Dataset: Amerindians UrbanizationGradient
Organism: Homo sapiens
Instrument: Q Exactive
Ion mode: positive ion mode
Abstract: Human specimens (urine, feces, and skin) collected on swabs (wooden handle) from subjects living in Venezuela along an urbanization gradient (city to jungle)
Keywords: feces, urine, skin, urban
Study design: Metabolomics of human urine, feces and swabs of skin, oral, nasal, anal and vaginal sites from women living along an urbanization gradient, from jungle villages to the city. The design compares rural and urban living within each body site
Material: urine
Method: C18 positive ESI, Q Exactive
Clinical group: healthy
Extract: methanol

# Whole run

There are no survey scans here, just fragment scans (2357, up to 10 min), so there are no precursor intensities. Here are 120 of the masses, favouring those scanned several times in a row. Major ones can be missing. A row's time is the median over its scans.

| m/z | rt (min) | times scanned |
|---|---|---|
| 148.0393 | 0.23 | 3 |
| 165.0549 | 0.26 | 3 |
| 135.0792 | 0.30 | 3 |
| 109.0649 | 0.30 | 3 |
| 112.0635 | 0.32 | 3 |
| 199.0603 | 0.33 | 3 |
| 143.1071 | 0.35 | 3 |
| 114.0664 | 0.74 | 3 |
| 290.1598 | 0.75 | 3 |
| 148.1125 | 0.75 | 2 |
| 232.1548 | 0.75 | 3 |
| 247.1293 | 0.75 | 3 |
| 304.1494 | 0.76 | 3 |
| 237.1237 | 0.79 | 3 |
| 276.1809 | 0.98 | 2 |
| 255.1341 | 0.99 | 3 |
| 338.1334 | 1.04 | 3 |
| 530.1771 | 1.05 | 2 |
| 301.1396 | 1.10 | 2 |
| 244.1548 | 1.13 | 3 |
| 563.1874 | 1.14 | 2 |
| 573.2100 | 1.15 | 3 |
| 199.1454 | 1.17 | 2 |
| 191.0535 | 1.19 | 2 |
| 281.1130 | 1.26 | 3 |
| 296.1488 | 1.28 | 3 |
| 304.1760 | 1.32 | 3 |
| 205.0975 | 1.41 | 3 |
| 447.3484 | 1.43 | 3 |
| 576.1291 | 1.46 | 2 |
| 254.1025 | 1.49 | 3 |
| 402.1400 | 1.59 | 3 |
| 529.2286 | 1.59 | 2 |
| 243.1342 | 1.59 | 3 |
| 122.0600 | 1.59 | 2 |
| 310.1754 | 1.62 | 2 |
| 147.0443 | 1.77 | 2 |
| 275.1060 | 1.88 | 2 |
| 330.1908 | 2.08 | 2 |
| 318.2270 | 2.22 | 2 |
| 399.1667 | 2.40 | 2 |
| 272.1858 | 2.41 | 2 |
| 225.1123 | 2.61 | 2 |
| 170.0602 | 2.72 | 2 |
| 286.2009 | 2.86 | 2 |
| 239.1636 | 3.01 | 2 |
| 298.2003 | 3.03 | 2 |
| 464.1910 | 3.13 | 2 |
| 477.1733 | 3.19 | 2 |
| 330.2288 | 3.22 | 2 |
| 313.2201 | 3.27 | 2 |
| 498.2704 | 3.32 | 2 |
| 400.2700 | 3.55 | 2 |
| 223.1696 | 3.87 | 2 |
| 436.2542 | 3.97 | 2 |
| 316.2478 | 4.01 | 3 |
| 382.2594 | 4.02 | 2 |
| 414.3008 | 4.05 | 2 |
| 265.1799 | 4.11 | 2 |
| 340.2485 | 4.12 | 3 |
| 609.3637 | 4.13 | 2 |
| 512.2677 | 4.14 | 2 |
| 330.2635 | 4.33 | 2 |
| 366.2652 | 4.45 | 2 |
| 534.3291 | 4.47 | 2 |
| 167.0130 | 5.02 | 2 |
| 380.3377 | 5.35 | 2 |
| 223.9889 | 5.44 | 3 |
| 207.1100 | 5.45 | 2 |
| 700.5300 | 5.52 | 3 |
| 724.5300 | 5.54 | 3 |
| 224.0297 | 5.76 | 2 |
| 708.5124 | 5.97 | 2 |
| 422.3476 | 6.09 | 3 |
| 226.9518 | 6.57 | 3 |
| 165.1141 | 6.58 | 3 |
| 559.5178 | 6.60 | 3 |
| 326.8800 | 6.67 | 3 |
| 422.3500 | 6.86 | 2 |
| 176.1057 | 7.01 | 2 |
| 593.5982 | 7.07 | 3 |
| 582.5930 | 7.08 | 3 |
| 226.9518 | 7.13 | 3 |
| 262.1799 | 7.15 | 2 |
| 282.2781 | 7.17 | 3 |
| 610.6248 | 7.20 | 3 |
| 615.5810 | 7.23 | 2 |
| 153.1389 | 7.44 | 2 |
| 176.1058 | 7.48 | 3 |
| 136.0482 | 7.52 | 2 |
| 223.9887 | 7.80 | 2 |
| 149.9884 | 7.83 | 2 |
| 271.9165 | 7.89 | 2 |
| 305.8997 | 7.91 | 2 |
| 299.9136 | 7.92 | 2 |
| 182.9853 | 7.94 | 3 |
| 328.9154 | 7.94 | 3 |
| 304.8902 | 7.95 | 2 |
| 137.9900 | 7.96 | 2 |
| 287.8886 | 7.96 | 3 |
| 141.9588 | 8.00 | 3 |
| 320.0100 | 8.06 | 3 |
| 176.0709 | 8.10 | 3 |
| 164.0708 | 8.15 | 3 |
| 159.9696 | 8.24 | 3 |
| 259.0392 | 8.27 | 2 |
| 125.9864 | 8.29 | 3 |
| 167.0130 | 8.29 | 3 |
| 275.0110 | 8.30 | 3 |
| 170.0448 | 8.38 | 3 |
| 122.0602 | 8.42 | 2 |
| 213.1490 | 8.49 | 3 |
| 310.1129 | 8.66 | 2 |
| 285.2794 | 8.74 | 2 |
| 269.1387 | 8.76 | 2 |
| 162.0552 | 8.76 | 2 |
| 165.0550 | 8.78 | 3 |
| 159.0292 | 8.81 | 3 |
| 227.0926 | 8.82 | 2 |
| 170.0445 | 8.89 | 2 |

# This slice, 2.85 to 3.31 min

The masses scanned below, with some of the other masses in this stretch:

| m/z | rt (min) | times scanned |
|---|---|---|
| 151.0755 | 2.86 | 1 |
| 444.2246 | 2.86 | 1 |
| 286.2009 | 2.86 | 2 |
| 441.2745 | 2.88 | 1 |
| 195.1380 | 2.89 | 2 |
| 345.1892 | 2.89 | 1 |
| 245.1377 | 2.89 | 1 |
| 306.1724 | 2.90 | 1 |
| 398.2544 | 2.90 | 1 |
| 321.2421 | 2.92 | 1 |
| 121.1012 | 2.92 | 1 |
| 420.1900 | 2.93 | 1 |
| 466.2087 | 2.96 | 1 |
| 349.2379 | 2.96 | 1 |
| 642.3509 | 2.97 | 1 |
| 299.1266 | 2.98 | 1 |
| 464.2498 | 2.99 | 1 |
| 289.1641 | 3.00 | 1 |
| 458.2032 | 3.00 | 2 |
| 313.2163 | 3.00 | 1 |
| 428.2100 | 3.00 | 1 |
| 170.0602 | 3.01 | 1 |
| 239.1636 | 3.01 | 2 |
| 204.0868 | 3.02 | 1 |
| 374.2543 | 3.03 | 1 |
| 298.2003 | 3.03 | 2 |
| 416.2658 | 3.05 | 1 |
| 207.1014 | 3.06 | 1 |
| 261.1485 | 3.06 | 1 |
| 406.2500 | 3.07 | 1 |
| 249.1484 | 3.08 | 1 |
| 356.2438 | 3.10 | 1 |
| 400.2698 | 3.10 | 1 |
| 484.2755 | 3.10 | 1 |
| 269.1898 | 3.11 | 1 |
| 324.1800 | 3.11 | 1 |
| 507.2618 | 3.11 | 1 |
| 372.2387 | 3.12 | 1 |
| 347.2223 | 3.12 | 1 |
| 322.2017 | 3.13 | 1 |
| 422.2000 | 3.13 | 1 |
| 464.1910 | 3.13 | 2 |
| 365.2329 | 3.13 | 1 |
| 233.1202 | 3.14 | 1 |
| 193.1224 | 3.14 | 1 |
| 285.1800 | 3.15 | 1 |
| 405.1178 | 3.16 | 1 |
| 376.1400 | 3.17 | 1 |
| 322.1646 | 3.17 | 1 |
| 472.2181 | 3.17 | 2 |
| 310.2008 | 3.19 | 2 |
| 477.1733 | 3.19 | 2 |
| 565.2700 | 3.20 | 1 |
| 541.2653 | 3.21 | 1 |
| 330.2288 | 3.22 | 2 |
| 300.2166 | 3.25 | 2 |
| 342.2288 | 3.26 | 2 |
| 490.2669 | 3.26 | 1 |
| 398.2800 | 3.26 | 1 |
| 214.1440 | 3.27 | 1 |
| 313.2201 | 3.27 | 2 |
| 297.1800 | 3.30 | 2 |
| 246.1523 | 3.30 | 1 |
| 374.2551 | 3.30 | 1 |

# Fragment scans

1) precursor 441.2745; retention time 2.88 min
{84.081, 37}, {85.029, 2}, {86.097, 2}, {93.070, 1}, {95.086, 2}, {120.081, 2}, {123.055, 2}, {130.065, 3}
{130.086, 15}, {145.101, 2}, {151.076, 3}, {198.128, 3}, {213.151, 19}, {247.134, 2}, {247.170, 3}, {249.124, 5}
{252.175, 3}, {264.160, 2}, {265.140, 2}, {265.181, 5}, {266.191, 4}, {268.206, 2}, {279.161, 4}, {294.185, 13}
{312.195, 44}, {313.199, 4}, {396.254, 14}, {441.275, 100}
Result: Tentative composition C26H37N2O4+.
Annotated peaks: 441.275 C26H37N2O4+ precursor; 396.254 C25H34NO3+ (CH3NO lost); 312.195 C20H26NO2+; 294.185 C20H24NO+; 268.206 C19H26N+; 266.191 C19H24N+; 265.181 C16H25O3+; 252.175 C18H22N+; 249.124 C13H17N2O3+; 247.170 C16H23O2+; 213.151 C15H19N+•; 198.128 C14H16N+; 151.076 C9H11O2+; 130.086 C6H12NO2+; 130.065 C9H8N+; 123.055 C6H7N2O+; 120.081 C8H10N+; 95.086 C7H11+; 86.097 C5H12N+; 84.081 C5H10N+

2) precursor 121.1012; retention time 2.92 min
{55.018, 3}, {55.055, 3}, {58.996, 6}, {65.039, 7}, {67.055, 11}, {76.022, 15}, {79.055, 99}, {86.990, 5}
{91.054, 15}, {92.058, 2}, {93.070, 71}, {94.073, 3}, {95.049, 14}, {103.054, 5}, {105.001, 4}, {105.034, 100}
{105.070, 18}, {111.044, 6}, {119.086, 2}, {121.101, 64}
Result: Ion formula C9H13+; adduct and structure open.
Annotated peaks: 121.101 C9H13+ precursor; 105.070 C8H9+ (CH4 lost); 93.070 C7H9+ (C2H4 lost); 91.054 C7H7+ (C2H6 lost); 79.055 C6H7+ (C3H6 lost); 67.055 C5H7+ (C4H6 lost); 65.039 C5H5+ (C4H8 lost)

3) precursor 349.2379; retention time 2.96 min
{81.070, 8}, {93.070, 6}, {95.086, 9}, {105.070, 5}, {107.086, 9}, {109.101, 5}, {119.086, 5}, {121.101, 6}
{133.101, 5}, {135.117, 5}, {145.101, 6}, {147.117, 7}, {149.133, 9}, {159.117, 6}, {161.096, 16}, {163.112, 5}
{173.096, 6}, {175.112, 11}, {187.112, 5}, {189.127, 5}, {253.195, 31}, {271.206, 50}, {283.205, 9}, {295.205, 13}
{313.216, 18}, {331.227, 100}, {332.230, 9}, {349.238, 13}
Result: Tentatively Alfadolone, CC12CC(=O)C3C(CCC4CC(O)CCC43C)C1CCC2C(=O)CO (C21H32O4, [M+H]+). Class: Steroids and steroid derivatives.
Chance of each structure for C21H32O4 [M+H]+: Alfadolone, CC12CC(=O)C3C(CCC4CC(O)CCC43C)C1CCC2C(=O)CO: 0.54; CC(=O)C1(O)CCC2C3CCC4CC(O)CCC4(C)C3C(=O)CC21C: 0.19; CC12CCC3C(CCC4=CC(=O)CC(O)C43C)C1CCC2C(O)CO: 0.05; CC(=O)C1CCC2C3CCC4CC(O)C(O)CC4(C)C3C(=O)CC12C: 0.03; not listed: 0.19
Annotated peaks: 349.238 C21H33O4+ precursor; 331.227 C21H31O3+ (H2O lost); 313.216 C21H29O2+ (2 H2O lost); 295.205 C21H27O+ (3 H2O lost); 283.205 C20H27O+; 271.206 C19H27O+ (C2H6O3 lost); 253.195 C19H25+; 189.127 C13H17O+; 187.112 C13H15O+; 175.112 C12H15O+; 173.096 C12H13O+; 163.112 C11H15O+; 161.096 C11H13O+; 159.117 C12H15+; 149.133 C11H17+; 147.117 C11H15+; 145.101 C11H13+; 135.117 C10H15+; 133.101 C10H13+; 121.101 C9H13+; 119.086 C9H11+; 109.101 C8H13+; 107.086 C8H11+; 105.070 C8H9+; 95.086 C7H11+; 93.070 C7H9+; 81.070 C6H9+

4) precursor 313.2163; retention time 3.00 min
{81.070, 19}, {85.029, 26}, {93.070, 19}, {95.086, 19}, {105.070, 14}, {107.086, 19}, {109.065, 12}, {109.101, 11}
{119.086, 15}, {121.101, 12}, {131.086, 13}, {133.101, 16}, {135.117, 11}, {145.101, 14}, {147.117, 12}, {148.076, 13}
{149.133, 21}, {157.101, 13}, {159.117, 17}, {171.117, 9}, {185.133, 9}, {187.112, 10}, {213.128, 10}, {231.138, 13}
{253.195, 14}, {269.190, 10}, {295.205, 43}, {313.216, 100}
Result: Comes out with scan 3, and the two masses fit one molecule, C21H32O4, as [M+H]+ there and [M+H-2H2O]+ here. That would make the ion C21H29O2+.
Annotated peaks: 313.216 C21H29O2+ precursor; 295.205 C21H27O+ (H2O lost); 269.190 C19H25O+ (C2H4O lost); 253.195 C19H25+ (C2H4O2 lost); 231.138 C15H19O2+ (C6H10 lost); 213.128 C15H17O+; 187.112 C13H15O+; 185.133 C14H17+; 171.117 C13H15+; 159.117 C12H15+; 157.101 C12H13+; 149.133 C11H17+; 147.117 C11H15+; 145.101 C11H13+; 135.117 C10H15+; 133.101 C10H13+; 131.086 C10H11+; 121.101 C9H13+; 119.086 C9H11+; 109.101 C8H13+; 109.065 C7H9O+; 107.086 C8H11+; 105.070 C8H9+; 95.086 C7H11+; 93.070 C7H9+; 85.029 C4H5O2+; 81.070 C6H9+

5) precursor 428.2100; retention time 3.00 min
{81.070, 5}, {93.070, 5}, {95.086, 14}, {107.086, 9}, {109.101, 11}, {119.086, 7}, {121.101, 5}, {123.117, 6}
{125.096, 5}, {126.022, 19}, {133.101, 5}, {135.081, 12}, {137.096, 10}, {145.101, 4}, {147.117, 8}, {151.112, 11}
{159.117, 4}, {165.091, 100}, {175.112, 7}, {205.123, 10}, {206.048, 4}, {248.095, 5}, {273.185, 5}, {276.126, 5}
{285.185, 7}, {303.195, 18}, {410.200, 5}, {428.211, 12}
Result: Tentative formulas, best first: C21H34NO6S+ 0.87. The first would be C21H33NO6S as [M+H]+. Under C21H34NO6S+: assigned product ions: 410.200 C21H32NO5S+, 303.195 C19H27O3+, 285.185 C19H25O2+, 276.126 C12H22NO4S+, 273.185 C18H25O2+, 248.095 C10H18NO4S+, 206.048 C7H12NO4S+, 205.123 C13H17O2+, 175.112 C12H15O+, 165.091 C10H13O2+, 159.117 C12H15+, 151.112 C10H15O+, 147.117 C11H15+, 145.101 C11H13+, 137.096 C9H13O+, 135.081 C9H11O+, 133.101 C10H13+, 126.022 C2H8NO3S+, 125.096 C8H13O+, 123.117 C9H15+, 121.101 C9H13+, 119.086 C9H11+, 109.101 C8H13+, 107.086 C8H11+, 95.086 C7H11+, 93.070 C7H9+, 81.070 C6H9+. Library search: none.

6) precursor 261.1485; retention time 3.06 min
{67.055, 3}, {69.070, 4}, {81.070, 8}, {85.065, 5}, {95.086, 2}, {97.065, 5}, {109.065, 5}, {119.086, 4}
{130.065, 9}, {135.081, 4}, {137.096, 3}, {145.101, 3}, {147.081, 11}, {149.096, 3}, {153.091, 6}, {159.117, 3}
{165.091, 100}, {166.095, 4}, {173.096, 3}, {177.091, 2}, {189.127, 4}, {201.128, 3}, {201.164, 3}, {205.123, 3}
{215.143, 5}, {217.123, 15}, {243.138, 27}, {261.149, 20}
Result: Ion formula C16H21O3+; adduct and structure open. Class: Benzopyrans.
Annotated peaks: 261.149 C16H21O3+ precursor; 243.138 C16H19O2+ (H2O lost); 217.123 C14H17O2+ (C2H4O lost); 215.143 C15H19O+ (CH2O2 lost); 165.091 C10H13O2+ (C6H8O lost); 153.091 C9H13O2+; 147.081 C10H11O+; 109.065 C7H9O+; 97.065 C6H9O+; 85.065 C5H9O+; 81.070 C6H9+; 69.070 C5H9+

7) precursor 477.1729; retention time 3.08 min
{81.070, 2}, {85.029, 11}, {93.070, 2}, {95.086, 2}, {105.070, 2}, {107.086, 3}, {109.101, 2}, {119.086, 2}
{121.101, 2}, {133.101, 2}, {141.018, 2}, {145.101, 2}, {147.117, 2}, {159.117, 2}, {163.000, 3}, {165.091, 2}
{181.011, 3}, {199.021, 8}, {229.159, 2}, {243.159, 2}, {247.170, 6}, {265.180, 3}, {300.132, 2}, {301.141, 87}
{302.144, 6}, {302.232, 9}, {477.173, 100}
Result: Ion C22H30NaO10+, likely [M+Na]+ of C22H30O10; structure open.
Annotated peaks: 477.173 C22H30NaO10+ precursor; 301.141 C16H22NaO4+; 247.170 C16H23O2+; 199.021 C6H8NaO6+; 85.029 C4H5O2+

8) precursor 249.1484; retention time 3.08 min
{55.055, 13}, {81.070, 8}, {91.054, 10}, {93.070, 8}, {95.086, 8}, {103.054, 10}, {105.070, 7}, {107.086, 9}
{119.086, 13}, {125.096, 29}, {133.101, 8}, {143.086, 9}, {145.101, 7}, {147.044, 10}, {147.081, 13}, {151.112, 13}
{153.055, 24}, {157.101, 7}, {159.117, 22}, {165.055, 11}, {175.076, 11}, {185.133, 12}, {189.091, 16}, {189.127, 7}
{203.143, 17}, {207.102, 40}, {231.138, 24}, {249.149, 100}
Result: Ion C15H21O3+, likely [M+H]+ of C15H20O3; structure open.
Annotated peaks: 249.149 C15H21O3+ precursor; 231.138 C15H19O2+ (H2O lost); 207.102 C12H15O3+ (C3H6 lost); 203.143 C14H19O+ (CH2O2 lost); 189.127 C13H17O+ (C2H4O2 lost); 189.091 C12H13O2+ (C3H8O lost); 185.133 C14H17+ (CH2O2 + H2O lost); 175.076 C11H11O2+ (C4H10O lost); 165.055 C9H9O3+ (C6H12 lost); 159.117 C12H15+ (C3H6O3 lost); 157.101 C12H13+ (C3H8O3 lost); 153.055 C8H9O3+ (C7H12 lost); 151.112 C10H15O+ (C5H6O2 lost); 147.081 C10H11O+; 147.044 C9H7O2+; 145.101 C11H13+; 143.086 C11H11+; 133.101 C10H13+; 125.096 C8H13O+; 119.086 C9H11+; 107.086 C8H11+; 105.070 C8H9+; 103.054 C8H7+; 95.086 C7H11+; 93.070 C7H9+; 91.054 C7H7+; 81.070 C6H9+; 55.055 C4H7+

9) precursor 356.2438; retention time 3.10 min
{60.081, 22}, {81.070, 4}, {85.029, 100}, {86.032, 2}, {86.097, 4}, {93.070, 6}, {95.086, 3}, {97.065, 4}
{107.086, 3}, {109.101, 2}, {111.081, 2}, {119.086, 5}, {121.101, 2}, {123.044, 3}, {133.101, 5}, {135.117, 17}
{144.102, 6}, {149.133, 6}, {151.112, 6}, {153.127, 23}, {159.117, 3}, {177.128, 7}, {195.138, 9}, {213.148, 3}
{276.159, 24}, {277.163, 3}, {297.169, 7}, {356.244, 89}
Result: Level 3: CAR 12:2;O | C19H33NO5 | [M+H]+.
Annotated peaks: 356.244 C19H34NO5+ precursor; 297.169 C16H25O5+ (C3H9N lost); 276.159 C16H22NO3+; 195.138 C12H19O2+; 177.128 C12H17O+; 153.127 C10H17O+; 151.112 C10H15O+; 149.133 C11H17+; 144.102 C7H14NO2+; 135.117 C10H15+; 133.101 C10H13+; 119.086 C9H11+; 97.065 C6H9O+; 93.070 C7H9+; 86.097 C5H12N+; 85.029 C4H5O2+; 60.081 C3H10N+

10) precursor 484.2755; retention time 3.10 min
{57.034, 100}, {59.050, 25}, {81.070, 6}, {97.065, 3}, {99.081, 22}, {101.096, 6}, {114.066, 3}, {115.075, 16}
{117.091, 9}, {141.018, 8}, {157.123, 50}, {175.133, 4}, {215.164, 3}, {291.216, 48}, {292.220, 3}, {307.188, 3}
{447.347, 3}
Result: Ion C21H42NO11+, likely [M+NH4]+ of C21H38O11; structure open. Class: Organooxygen compounds.
Annotated peaks: 291.216 C15H31O5+; 157.123 C9H17O2+; 141.018 C6H5O4+; 117.091 C6H13O2+; 115.075 C6H11O2+; 101.096 C6H13O+; 99.081 C6H11O+; 81.070 C6H9+; 59.050 C3H7O+; 57.034 C3H5O+

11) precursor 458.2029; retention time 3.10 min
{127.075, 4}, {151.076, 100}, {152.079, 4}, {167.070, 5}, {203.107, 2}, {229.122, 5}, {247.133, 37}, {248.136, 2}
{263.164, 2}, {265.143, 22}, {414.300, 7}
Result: Ion C21H32NO10+, likely [M+NH4]+ of C21H28O10; structure open. Class: Organooxygen compounds.
Chance of each structure for C21H28O10 [M+NH4]+: gamma-CEHC glucuronide, Cc1c(OC2OC(C(=O)O)C(O)C(O)C2O)cc2c(c1C)OC(C)(CCC(=O)O)CC2: 0.45; not listed: 0.55
Annotated peaks: 265.143 C15H21O4+; 247.133 C15H19O3+; 229.122 C15H17O2+; 167.070 C9H11O3+; 151.076 C9H11O2+

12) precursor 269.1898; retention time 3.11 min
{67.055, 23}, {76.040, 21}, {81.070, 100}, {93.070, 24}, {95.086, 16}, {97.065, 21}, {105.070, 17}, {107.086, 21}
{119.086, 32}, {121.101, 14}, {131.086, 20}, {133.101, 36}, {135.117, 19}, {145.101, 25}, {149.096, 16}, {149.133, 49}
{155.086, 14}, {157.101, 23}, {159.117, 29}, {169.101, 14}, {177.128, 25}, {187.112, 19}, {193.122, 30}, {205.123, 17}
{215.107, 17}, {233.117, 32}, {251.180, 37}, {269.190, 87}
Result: Ion formula C19H25O+; adduct and structure open. Possibly formed in the source.
Annotated peaks: 269.190 C19H25O+ precursor; 251.180 C19H23+ (H2O lost); 187.112 C13H15O+ (C6H10 lost); 177.128 C12H17O+ (C7H8 lost); 169.101 C13H13+; 159.117 C12H15+; 157.101 C12H13+; 155.086 C12H11+; 149.133 C11H17+; 149.096 C10H13O+; 145.101 C11H13+; 135.117 C10H15+; 133.101 C10H13+; 131.086 C10H11+; 121.101 C9H13+; 119.086 C9H11+; 107.086 C8H11+; 105.070 C8H9+; 97.065 C6H9O+; 95.086 C7H11+; 93.070 C7H9+; 81.070 C6H9+; 67.055 C5H7+

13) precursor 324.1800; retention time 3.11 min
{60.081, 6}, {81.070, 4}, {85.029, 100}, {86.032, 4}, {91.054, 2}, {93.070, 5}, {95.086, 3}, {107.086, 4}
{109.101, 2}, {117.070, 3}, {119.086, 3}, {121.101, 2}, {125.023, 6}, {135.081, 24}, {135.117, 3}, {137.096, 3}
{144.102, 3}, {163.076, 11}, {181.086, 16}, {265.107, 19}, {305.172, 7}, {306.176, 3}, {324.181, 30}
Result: Ion formula C17H26NO5+; adduct and structure open. Class: Fatty Acyls.
Annotated peaks: 324.181 C17H26NO5+ precursor; 265.107 C14H17O5+ (C3H9N lost); 181.086 C10H13O3+; 163.076 C10H11O2+; 135.081 C9H11O+; 125.023 C6H5O3+; 107.086 C8H11+; 93.070 C7H9+; 85.029 C4H5O2+; 60.081 C3H10N+

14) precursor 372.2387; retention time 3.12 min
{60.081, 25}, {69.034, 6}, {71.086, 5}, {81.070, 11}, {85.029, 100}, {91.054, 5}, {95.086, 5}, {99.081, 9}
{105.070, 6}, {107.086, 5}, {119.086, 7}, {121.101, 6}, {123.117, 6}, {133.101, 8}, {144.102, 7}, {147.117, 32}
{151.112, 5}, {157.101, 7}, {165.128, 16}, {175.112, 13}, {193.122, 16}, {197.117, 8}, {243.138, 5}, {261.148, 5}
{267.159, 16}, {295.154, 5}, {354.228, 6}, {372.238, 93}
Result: acylcarnitine; CAR 12:2;O2; C19H33NO6; [M+H]+.
Annotated peaks: 372.238 C19H34NO6+ precursor; 354.228 C19H32NO5+ (H2O lost); 295.154 C16H23O5+; 267.159 C15H23O4+; 261.148 C16H21O3+; 243.138 C16H19O2+; 197.117 C11H17O3+; 193.122 C12H17O2+; 175.112 C12H15O+; 165.128 C11H17O+; 157.101 C12H13+; 151.112 C10H15O+; 147.117 C11H15+; 144.102 C7H14NO2+; 133.101 C10H13+; 123.117 C9H15+; 121.101 C9H13+; 119.086 C9H11+; 107.086 C8H11+; 105.070 C8H9+; 99.081 C6H11O+; 95.086 C7H11+; 91.054 C7H7+; 85.029 C4H5O2+; 81.070 C6H9+; 71.086 C5H11+; 69.034 C4H5O+; 60.081 C3H10N+

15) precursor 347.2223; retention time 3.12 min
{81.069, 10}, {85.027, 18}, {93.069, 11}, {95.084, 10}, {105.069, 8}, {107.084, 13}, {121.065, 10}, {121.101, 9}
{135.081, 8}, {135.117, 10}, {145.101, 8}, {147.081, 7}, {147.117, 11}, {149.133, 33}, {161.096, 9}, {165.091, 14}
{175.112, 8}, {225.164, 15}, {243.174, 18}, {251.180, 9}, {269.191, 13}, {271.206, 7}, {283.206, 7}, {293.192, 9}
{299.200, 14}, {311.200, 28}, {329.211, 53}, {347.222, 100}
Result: Ion formula C21H31O4+; adduct and structure open. Class: Steroids and steroid derivatives.
Annotated peaks: 347.222 C21H31O4+ precursor; 329.211 C21H29O3+ (H2O lost); 311.200 C21H27O2+ (2 H2O lost); 299.200 C20H27O2+ (CH4O2 lost); 283.206 C20H27O+ (CH2O2 + H2O lost); 271.206 C19H27O+ (C2H4O3 lost); 269.191 C19H25O+ (C2H6O3 lost); 251.180 C19H23+; 243.174 C17H23O+; 225.164 C17H21+; 175.112 C12H15O+; 165.091 C10H13O2+; 161.096 C11H13O+; 149.133 C11H17+; 147.117 C11H15+; 147.081 C10H11O+; 145.101 C11H13+; 135.117 C10H15+; 135.081 C9H11O+; 121.101 C9H13+; 121.065 C8H9O+

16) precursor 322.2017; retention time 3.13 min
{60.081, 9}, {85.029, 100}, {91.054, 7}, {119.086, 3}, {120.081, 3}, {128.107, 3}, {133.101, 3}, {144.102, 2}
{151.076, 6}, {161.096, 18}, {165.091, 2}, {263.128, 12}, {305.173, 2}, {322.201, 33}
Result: Ion formula C18H28NO4+; adduct and structure open. Class: Fatty Acyls.
Annotated peaks: 322.201 C18H28NO4+ precursor; 263.128 C15H19O4+ (C3H9N lost); 161.096 C11H13O+; 151.076 C9H11O2+; 91.054 C7H7+; 85.029 C4H5O2+; 60.081 C3H10N+

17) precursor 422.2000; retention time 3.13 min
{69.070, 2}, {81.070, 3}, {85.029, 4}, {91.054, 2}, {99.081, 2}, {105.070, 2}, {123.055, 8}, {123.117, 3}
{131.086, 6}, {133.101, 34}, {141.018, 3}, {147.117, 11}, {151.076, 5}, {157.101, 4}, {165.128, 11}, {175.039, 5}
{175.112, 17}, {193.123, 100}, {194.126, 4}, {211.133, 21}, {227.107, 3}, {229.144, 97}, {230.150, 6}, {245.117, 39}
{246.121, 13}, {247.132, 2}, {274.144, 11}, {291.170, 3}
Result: Ion C18H32NO10+, likely [M+NH4]+ of C18H28O10; structure open.
Annotated peaks: 274.144 C16H20NO3+; 245.117 C15H17O3+; 229.144 C12H21O4+; 211.133 C12H19O3+; 193.123 C12H17O2+; 175.112 C12H15O+; 175.039 C10H7O3+; 165.128 C11H17O+; 157.101 C12H13+; 151.076 C9H11O2+; 147.117 C11H15+; 133.101 C10H13+; 131.086 C10H11+

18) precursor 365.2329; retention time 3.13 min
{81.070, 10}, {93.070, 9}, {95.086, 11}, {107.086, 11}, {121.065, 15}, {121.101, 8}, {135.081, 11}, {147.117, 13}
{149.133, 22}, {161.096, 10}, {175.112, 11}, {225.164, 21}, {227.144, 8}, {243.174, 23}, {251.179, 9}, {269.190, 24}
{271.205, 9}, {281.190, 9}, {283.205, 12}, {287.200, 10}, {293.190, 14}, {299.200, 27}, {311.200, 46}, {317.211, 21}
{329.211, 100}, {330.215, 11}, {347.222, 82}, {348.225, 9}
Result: Tentatively Tetrahydrocortisone, CC12CCC(O)CC1CCC1C2C(=O)CC2(C)C1CCC2(O)C(=O)CO or a related isomer (C21H32O5, [M+H]+). Class: Steroids and steroid derivatives.
Chance of each structure for C21H32O5 [M+H]+: Tetrahydrocortisone, CC12CCC(O)CC1CCC1C2C(=O)CC2(C)C1CCC2(O)C(=O)CO: 0.44; 18-Hydroxy-11-dehydrotetrahydrocorticosterone, CC12CCC(O)CC1CCC1C2C(=O)CC2(CO)C(C(=O)CO)CCC12: 0.09; CC12C=CC(=O)CC1CCC1C2CCC2(C)C1C(O)CC2(O)C(O)CO: 0.04; CC12C(=CC(=O)CC1O)CCC1C2CCC2(C)C1CCC2(O)C(O)CO: 0.04; not listed: 0.39
Annotated peaks: 347.222 C21H31O4+ (H2O lost); 329.211 C21H29O3+ (2 H2O lost); 317.211 C20H29O3+ (CH4O2 lost); 311.200 C21H27O2+ (3 H2O lost); 299.200 C20H27O2+; 293.190 C21H25O+; 287.200 C19H27O2+ (C2H6O3 lost); 283.205 C20H27O+; 281.190 C20H25O+; 271.205 C19H27O+ (C2H6O4 lost); 269.190 C19H25O+; 251.179 C19H23+; 243.174 C17H23O+; 175.112 C12H15O+; 161.096 C11H13O+; 149.133 C11H17+; 147.117 C11H15+; 135.081 C9H11O+; 121.101 C9H13+; 121.065 C8H9O+; 107.086 C8H11+; 95.086 C7H11+; 93.070 C7H9+; 81.070 C6H9+

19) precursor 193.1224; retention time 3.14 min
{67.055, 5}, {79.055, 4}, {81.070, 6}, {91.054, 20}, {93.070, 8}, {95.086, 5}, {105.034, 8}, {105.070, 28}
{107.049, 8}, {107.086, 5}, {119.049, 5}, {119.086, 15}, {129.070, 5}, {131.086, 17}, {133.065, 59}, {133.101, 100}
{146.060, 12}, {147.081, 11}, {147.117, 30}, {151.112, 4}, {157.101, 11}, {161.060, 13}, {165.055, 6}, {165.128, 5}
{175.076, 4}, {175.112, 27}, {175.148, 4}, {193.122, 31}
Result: Ion formula C12H17O2+; adduct and structure open. Possibly formed in the source.
Annotated peaks: 193.122 C12H17O2+ precursor; 175.112 C12H15O+ (H2O lost); 165.128 C11H17O+ (CO lost); 157.101 C12H13+ (2 H2O lost); 147.117 C11H15+ (CH2O2 lost); 147.081 C10H11O+ (C2H6O lost); 133.101 C10H13+ (C2H4O2 lost); 133.065 C9H9O+ (C3H8O lost); 131.086 C10H11+ (C2H6O2 lost); 129.070 C10H9+; 119.086 C9H11+ (C3H6O2 lost); 119.049 C8H7O+ (C4H10O lost); 107.086 C8H11+ (C4H6O2 lost); 107.049 C7H7O+ (C5H10O lost); 105.070 C8H9+ (C4H8O2 lost); 105.034 C7H5O+ (C5H12O lost); 95.086 C7H11+ (C5H6O2 lost); 93.070 C7H9+; 91.054 C7H7+; 81.070 C6H9+; 79.055 C6H7+; 67.055 C5H7+

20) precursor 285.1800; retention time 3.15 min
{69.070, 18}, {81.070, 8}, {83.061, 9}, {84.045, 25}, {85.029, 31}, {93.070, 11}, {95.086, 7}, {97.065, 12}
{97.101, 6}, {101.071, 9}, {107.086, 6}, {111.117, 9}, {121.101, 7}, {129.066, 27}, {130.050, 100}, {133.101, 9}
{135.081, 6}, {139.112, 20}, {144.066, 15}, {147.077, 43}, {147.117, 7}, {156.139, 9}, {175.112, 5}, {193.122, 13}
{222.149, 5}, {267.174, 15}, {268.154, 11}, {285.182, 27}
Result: Ion formula C14H25N2O4+; adduct and structure open. Class: Carboxylic acids and derivatives.
Annotated peaks: 285.182 C14H25N2O4+ precursor; 268.154 C14H22NO4+ (NH3 lost); 222.149 C13H20NO2+ (CH5NO2 lost); 193.122 C12H17O2+ (C2H8N2O2 lost); 175.112 C12H15O+; 156.139 C9H18NO+; 147.117 C11H15+; 147.077 C5H11N2O3+; 144.066 C6H10NO3+; 139.112 C9H15O+; 135.081 C9H11O+; 133.101 C10H13+; 130.050 C5H8NO3+; 129.066 C5H9N2O2+; 121.101 C9H13+; 111.117 C8H15+; 107.086 C8H11+; 101.071 C4H9N2O+; 97.101 C7H13+; 97.065 C6H9O+; 95.086 C7H11+; 93.070 C7H9+; 85.029 C4H5O2+; 84.045 C4H6NO+; 83.061 C4H7N2+; 81.070 C6H9+; 69.070 C5H9+

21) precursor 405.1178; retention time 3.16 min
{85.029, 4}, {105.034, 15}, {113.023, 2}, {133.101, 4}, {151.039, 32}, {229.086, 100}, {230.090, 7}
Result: Ion C20H21O9+, likely [M+H]+ of C20H20O9; structure open.
Chance of each structure for C20H20O9 [M+H]+: COc1ccc(C(=O)c2ccccc2)c(OC2OC(C(=O)O)C(O)C(O)C2O)c1 (in silico): 0.20; not listed: 0.80
Annotated peaks: 229.086 C14H13O3+; 151.039 C8H7O3+; 133.101 C10H13+; 105.034 C7H5O+; 85.029 C4H5O2+

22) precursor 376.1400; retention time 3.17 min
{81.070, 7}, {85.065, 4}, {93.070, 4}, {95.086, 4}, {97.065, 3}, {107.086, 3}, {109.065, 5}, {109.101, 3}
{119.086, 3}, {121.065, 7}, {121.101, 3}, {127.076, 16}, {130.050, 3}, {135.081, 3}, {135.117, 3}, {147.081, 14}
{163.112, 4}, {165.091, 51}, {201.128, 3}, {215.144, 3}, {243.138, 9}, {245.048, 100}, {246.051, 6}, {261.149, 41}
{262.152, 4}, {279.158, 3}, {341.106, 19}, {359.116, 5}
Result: Tentatively Cc1c(C)c2c(c(C)c1OS(=O)(=O)O)CCC(C)(CCC(=O)O)O2 (C16H22O7S, [M+NH4]+).
Chance of each structure for C16H22O7S [M+NH4]+: Cc1c(C)c2c(c(C)c1OS(=O)(=O)O)CCC(C)(CCC(=O)O)O2: 0.52; Cc1c(C)c(OS(=O)(=O)O)c(C)c(CCC2(C)CCC(=O)O2)c1O: 0.14; not listed: 0.34
Annotated peaks: 359.116 C16H23O7S+ (NH3 lost); 341.106 C16H21O6S+ (H2O + NH3 lost); 245.048 C10H13O5S+; 165.091 C10H13O2+; 147.081 C10H11O+; 127.076 C7H11O2+; 121.065 C8H9O+; 109.065 C7H9O+; 95.086 C7H11+; 85.065 C5H9O+; 81.070 C6H9+

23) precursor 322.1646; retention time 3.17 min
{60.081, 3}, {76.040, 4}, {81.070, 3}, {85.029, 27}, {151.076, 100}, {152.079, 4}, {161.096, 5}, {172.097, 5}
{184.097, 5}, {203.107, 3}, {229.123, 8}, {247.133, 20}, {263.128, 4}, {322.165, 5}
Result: Ion formula C17H24NO5+; adduct and structure open. Class: Carboxylic acids and derivatives.
Annotated peaks: 322.165 C17H24NO5+ precursor; 247.133 C15H19O3+ (C2H5NO2 lost); 229.123 C15H17O2+ (C2H7NO3 lost); 184.097 C9H14NO3+; 172.097 C8H14NO3+; 161.096 C11H13O+; 151.076 C9H11O2+; 85.029 C4H5O2+

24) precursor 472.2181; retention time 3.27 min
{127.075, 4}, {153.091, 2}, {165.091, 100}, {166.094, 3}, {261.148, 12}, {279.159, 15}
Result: Appears at about the same time as scan 7, and together they fit one molecule, C22H30O10, as [M+Na]+ there and [M+NH4]+ here. [M+NH4]+ of C22H30O10; probably alpha-CEHC glucuronide, Cc1c(C)c2c(c(C)c1OC1OC(C(=O)O)C(O)C(O)C1O)CCC(C)(CCC(=O)O)O2 or a near isomer. Class: Organooxygen compounds.
Chance of each structure for C22H30O10 [M+NH4]+: alpha-CEHC glucuronide, Cc1c(C)c2c(c(C)c1OC1OC(C(=O)O)C(O)C(O)C1O)CCC(C)(CCC(=O)O)O2: 0.36; not listed: 0.64
Annotated peaks: 279.159 C16H23O4+; 261.148 C16H21O3+; 165.091 C10H13O2+

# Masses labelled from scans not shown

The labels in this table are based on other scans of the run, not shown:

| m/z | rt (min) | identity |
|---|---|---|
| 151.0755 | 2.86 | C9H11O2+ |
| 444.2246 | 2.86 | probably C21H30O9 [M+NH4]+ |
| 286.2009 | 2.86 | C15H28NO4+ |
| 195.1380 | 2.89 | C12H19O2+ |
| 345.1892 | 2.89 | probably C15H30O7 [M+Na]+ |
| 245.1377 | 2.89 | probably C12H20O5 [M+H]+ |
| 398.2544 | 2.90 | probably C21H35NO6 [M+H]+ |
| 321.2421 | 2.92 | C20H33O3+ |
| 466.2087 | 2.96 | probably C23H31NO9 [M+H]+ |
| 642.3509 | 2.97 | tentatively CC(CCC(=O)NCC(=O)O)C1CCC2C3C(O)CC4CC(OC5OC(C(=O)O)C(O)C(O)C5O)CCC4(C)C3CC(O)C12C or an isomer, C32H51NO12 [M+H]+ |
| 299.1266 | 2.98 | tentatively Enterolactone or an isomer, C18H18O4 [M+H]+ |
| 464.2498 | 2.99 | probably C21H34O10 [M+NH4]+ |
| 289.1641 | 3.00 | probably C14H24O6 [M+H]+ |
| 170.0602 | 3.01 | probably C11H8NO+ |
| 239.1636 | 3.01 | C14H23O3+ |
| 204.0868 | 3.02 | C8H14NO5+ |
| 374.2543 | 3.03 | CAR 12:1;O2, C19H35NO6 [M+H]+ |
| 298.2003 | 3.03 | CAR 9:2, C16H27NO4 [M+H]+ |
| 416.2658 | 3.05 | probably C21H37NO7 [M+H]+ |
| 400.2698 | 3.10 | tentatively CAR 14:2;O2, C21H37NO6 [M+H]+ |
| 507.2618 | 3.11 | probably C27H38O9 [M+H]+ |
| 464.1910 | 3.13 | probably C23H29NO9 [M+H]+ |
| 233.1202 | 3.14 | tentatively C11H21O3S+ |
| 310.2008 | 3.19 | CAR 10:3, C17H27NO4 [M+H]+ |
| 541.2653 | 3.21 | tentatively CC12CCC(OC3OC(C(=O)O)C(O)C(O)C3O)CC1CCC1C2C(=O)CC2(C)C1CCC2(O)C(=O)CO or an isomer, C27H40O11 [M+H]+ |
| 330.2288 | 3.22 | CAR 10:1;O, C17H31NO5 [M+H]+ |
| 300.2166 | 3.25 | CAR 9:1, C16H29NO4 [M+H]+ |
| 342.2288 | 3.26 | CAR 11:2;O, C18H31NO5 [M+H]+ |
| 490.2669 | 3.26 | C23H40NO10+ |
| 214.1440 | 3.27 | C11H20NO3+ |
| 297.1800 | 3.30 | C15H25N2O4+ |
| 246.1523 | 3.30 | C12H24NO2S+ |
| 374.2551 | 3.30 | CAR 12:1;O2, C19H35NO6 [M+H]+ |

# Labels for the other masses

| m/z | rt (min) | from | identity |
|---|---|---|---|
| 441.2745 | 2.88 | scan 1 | tentatively C26H37N2O4+ |
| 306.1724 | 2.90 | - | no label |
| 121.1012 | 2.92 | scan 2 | C9H13+ |
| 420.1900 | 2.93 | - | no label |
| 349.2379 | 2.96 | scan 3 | tentatively Alfadolone, C21H32O4 [M+H]+ |
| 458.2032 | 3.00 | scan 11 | probably C21H28O10 [M+NH4]+ |
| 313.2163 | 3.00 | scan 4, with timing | probably [M+H-2H2O]+ of the molecule that gives 349.2379 (tentatively Alfadolone) |
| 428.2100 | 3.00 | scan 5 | no label |
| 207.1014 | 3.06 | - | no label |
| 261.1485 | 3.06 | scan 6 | C16H21O3+ |
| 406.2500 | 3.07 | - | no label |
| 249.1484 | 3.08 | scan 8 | probably C15H20O3 [M+H]+ |
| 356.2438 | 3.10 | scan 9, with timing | CAR 12:2;O, C19H33NO5 [M+H]+, though it may just be [M+H-H2O]+ of the molecule that gives 374.2543 (CAR 12:1;O2) |
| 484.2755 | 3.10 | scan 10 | probably C21H38O11 [M+NH4]+ |
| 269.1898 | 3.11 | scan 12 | C19H25O+ |
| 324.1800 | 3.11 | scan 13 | C17H26NO5+ |
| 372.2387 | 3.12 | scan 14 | CAR 12:2;O2, C19H33NO6 [M+H]+ |
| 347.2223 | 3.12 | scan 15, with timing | probably [M+H-H2O]+ of the molecule that gives 365.2329 (tentatively Tetrahydrocortisone or an isomer) |
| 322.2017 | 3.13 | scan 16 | C18H28NO4+ |
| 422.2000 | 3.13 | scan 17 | probably C18H28O10 [M+NH4]+ |
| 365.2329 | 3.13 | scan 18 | tentatively Tetrahydrocortisone or an isomer, C21H32O5 [M+H]+ |
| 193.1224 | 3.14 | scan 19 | C12H17O2+ |
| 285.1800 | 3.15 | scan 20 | C14H25N2O4+ |
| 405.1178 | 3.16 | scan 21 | probably C20H20O9 [M+H]+ |
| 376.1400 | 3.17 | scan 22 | tentatively Cc1c(C)c2c(c(C)c1OS(=O)(=O)O)CCC(C)(CCC(=O)O)O2, C16H22O7S [M+NH4]+ |
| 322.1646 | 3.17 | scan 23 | C17H24NO5+ |
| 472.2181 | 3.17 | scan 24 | likely alpha-CEHC glucuronide or an isomer, C22H30O10 [M+NH4]+ |
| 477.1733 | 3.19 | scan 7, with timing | probably [M+Na]+ of the molecule that gives 472.2181 (likely alpha-CEHC glucuronide or an isomer) |
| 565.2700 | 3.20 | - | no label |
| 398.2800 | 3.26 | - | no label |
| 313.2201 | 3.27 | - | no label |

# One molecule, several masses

- At 2.96 min, 2 masses probably come from one molecule, tentatively Alfadolone (C21H32O4): 349.2379 [M+H]+ and 313.2163 [M+H-2H2O]+.
- At 3.13 min, 2 masses probably come from one molecule, tentatively Tetrahydrocortisone or an isomer (C21H32O5): 365.2329 [M+H]+ and 347.2223 [M+H-H2O]+.
- At 3.17 min, 2 masses probably come from one molecule, likely alpha-CEHC glucuronide or an isomer (C22H30O10): 472.2181 [M+NH4]+ and 477.1733 [M+Na]+.